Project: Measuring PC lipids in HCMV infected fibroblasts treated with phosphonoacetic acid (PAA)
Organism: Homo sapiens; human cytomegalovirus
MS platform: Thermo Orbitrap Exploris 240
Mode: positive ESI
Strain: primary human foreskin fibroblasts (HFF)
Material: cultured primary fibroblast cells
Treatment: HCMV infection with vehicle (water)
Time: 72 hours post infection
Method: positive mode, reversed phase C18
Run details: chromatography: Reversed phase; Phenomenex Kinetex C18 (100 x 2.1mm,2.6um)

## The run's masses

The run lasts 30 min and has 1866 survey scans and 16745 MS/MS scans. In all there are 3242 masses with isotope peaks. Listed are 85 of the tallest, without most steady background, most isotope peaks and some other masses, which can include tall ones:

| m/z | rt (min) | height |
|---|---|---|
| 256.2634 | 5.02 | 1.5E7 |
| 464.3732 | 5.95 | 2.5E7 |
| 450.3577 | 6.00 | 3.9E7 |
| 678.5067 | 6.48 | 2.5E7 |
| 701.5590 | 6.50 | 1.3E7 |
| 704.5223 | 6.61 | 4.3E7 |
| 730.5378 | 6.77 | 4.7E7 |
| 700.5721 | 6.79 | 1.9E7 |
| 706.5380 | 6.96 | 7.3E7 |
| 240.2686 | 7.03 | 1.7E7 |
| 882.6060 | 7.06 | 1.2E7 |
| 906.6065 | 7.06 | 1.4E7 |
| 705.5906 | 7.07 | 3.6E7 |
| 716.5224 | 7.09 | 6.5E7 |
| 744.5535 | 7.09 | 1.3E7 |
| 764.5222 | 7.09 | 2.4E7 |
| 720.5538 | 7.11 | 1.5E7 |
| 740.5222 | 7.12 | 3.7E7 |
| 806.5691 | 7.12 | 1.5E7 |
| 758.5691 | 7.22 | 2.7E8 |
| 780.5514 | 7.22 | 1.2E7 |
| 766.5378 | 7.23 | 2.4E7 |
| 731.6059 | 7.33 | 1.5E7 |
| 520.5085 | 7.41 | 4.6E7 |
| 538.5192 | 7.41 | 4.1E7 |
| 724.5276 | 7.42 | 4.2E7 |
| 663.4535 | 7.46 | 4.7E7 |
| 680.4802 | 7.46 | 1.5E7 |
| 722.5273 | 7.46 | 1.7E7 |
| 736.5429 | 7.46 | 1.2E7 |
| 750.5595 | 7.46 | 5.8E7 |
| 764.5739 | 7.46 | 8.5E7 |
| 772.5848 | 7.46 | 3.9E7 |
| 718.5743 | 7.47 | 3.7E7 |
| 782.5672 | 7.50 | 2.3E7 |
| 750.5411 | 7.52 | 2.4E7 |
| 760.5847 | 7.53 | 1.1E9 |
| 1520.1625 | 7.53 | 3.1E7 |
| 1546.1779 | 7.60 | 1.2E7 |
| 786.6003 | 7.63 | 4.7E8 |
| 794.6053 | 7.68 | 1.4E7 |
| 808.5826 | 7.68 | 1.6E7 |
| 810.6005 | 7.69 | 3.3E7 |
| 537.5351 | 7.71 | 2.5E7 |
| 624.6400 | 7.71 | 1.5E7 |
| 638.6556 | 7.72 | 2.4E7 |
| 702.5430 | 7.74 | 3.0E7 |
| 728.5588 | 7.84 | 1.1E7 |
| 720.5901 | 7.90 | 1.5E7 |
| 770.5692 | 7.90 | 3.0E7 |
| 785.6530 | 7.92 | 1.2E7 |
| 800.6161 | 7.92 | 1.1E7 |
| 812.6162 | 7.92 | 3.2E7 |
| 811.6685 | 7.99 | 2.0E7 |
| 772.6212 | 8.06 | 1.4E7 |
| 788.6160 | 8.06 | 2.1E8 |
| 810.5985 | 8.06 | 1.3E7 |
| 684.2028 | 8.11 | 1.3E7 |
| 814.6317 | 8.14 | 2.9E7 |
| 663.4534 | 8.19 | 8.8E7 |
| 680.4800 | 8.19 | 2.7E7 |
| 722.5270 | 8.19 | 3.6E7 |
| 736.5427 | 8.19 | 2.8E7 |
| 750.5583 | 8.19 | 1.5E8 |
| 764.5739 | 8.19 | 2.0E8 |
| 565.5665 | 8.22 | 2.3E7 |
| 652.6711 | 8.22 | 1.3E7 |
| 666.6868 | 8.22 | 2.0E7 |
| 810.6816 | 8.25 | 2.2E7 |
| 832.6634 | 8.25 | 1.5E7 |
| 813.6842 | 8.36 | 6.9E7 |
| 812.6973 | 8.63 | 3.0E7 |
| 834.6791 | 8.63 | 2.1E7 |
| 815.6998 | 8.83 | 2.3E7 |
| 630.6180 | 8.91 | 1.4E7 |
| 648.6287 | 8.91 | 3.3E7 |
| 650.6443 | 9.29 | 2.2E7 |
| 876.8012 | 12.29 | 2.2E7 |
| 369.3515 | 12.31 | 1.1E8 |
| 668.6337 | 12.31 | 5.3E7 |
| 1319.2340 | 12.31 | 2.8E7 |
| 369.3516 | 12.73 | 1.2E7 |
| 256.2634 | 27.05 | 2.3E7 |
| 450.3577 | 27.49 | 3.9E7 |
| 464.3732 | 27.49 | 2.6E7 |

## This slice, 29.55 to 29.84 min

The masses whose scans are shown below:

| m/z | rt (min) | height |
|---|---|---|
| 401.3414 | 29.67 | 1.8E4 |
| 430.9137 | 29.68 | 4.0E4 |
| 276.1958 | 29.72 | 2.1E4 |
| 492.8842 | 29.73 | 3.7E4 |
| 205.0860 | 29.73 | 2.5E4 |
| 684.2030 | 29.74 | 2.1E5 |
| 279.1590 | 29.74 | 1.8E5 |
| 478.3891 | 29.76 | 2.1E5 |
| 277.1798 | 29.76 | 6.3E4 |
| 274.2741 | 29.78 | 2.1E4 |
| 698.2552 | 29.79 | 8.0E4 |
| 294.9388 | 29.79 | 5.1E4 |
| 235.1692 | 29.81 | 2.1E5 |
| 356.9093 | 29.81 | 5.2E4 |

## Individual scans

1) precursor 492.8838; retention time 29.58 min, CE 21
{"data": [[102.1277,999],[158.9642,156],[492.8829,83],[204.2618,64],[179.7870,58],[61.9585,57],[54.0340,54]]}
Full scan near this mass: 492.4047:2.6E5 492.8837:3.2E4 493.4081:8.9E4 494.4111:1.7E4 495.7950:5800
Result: No annotation. The spectrum may be mixed.

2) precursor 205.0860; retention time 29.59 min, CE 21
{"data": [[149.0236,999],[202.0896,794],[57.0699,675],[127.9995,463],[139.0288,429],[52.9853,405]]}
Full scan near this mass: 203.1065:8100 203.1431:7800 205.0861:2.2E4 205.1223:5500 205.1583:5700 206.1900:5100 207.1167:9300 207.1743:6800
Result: Best ion formula, uncertain: C12H13O3+.

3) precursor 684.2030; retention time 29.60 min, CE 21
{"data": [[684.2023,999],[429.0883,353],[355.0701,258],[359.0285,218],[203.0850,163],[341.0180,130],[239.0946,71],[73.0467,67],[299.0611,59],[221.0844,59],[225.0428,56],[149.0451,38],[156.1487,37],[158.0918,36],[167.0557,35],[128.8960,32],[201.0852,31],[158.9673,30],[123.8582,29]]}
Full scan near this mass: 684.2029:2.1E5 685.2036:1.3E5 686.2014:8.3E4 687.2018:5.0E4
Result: Reads as siloxane background ion. Confidence 0.95.

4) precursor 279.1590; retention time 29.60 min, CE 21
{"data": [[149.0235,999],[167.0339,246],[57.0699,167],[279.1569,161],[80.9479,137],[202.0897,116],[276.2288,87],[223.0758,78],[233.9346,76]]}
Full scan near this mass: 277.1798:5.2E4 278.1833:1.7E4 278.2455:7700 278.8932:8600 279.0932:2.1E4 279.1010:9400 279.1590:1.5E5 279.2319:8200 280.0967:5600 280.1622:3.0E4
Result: [M+H]+ of C16H22O4; best candidate, uncertain: MEHP, CCCCC(CC)COC(=O)c1ccccc1C(=O)O. Confidence 0.64. Class: Benzene and substituted derivatives.
Ranked candidates for C16H22O4 [M+H]+: MEHP, CCCCC(CC)COC(=O)c1ccccc1C(=O)O, p=0.64 | Octyl hydrogen phthalate, CCCCCCCCOC(=O)c1ccccc1C(=O)O, p=0.04 | not listed, p=0.32
Peaks: 57.0699 = C4H9+ | 149.0235 = C8H5O3+ | 167.0339 = C8H7O4+ | 279.1569 = precursor

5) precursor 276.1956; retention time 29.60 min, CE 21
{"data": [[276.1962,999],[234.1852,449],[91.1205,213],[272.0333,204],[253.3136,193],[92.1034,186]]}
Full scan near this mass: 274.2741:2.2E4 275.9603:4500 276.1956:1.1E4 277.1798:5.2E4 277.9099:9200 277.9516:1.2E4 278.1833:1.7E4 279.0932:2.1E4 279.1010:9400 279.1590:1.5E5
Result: Best ion formula, uncertain: C17H26NO2+.

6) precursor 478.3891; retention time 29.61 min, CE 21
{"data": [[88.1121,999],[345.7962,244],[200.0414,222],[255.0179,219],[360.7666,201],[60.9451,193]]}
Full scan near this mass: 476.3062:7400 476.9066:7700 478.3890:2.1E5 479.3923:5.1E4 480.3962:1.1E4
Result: Best ion formula, uncertain: C29H52NO4+. Some main peaks are unassigned, so the spectrum may be mixed.

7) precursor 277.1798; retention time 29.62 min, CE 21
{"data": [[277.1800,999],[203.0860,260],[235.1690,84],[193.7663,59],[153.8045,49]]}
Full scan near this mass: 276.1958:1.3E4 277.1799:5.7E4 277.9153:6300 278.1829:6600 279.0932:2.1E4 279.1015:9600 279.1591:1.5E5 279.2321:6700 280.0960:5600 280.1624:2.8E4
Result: Best ion formula, uncertain: C17H25O3+. This scan alone may not settle the call.

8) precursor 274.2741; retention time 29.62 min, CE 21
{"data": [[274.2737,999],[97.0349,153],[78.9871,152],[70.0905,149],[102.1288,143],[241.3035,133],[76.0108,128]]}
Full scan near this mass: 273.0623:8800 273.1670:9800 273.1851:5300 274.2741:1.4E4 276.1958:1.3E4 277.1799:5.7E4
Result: Best ion formula, uncertain: C16H36NO2+.

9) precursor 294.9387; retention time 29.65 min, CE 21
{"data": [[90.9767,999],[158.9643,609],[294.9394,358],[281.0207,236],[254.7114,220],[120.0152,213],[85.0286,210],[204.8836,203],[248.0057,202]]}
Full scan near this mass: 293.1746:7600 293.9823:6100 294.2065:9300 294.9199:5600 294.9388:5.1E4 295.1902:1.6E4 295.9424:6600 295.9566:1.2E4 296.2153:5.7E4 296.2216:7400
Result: Reads as salt cluster ion. This scan alone may not settle the call. Confidence 0.95.

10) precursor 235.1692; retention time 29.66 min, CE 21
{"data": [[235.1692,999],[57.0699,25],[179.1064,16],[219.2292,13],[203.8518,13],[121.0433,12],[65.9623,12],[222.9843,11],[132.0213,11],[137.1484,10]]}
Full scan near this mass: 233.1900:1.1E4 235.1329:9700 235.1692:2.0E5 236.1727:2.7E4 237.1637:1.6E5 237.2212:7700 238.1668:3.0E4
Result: Best ion formula, uncertain: C15H23O2+.

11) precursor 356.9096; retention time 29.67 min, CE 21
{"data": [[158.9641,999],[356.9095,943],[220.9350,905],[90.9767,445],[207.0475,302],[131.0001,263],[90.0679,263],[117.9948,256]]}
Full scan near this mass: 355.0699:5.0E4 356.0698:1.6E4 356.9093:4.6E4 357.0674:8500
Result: Reads as inorganic or metal-containing ion. This scan alone may not settle the call. Confidence 0.78.

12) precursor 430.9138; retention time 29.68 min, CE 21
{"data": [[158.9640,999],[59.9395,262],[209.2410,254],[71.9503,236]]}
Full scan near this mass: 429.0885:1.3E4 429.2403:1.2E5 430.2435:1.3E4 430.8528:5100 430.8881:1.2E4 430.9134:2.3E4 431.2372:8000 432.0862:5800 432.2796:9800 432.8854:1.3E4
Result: Reads as salt cluster ion. Confidence 0.65. The spectrum may be mixed.

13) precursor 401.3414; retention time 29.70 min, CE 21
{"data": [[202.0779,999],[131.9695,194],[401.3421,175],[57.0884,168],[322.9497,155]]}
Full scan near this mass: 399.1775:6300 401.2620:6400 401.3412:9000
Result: Best ion formula, uncertain: C27H45O2+.

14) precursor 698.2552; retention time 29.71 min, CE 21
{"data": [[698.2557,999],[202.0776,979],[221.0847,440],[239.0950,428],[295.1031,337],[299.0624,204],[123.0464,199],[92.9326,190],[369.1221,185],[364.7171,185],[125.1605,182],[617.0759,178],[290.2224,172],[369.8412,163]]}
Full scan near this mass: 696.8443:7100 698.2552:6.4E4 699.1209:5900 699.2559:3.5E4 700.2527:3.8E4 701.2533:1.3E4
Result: Reads as siloxane background ion. This scan alone may not settle the call. Confidence 0.93.

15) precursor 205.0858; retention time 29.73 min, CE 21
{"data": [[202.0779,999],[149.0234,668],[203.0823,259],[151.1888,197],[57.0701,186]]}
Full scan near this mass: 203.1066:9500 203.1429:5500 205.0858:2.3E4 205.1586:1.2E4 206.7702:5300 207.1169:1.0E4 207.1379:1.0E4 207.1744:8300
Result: Best ion formula, uncertain: C12H13O3+.

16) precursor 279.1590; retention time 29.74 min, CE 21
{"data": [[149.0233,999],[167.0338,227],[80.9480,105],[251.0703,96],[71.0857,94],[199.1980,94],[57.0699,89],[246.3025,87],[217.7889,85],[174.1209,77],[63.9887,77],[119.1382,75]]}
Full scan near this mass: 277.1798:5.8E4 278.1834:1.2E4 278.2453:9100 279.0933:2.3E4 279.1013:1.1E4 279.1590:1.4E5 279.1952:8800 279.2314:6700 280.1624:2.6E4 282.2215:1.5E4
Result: C16H23O4+; most likely C16H22O4 as [M+H]+. No structure assigned. Confidence 0.93. Class: Benzene and substituted derivatives. This scan alone may not settle the call.
Peaks: 57.0699 = C4H9+ | 71.0857 = C5H11+ | 149.0233 = C8H5O3+ | 167.0338 = C8H7O4+

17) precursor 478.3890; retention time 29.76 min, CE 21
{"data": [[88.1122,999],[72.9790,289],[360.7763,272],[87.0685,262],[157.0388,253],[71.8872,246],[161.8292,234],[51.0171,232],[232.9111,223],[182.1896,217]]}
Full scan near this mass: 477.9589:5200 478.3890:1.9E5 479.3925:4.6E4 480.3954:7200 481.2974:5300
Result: Best ion formula, uncertain: C29H52NO4+. Some main peaks are unassigned, so the spectrum may be mixed.

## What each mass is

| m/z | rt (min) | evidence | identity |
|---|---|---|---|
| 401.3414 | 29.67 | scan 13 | tentatively C27H45O2+ |
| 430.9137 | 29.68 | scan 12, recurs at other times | probably a salt cluster ion (perhaps background, or a peak's tail) |
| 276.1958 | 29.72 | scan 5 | tentatively C17H26NO2+ |
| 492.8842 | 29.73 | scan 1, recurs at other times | unknown (perhaps background, or a peak's tail) |
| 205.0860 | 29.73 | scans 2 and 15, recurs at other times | tentatively C12H13O3+ (perhaps background, or a peak's tail) |
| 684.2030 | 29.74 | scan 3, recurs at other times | probably a siloxane background ion (perhaps background, or a peak's tail) |
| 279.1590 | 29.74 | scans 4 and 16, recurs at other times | tentatively MEHP, C16H22O4 [M+H]+, usually a lab contaminant (perhaps background, or a peak's tail) |
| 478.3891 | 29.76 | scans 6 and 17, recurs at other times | tentatively C29H52NO4+ (the spectrum may be mixed) (perhaps background, or a peak's tail) |
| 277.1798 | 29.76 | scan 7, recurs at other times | tentatively C17H25O3+ (perhaps background, or a peak's tail) |
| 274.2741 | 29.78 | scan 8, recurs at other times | tentatively C16H36NO2+ (perhaps background, or a peak's tail) |
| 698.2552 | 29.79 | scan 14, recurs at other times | probably a siloxane background ion (perhaps background, or a peak's tail) |
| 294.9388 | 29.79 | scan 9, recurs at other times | probably a salt cluster ion (perhaps background, or a peak's tail) |
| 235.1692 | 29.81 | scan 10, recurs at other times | tentatively C15H23O2+ (perhaps background, or a peak's tail) |
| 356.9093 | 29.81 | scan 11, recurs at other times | probably an inorganic or metal-containing ion (perhaps background, or a peak's tail) |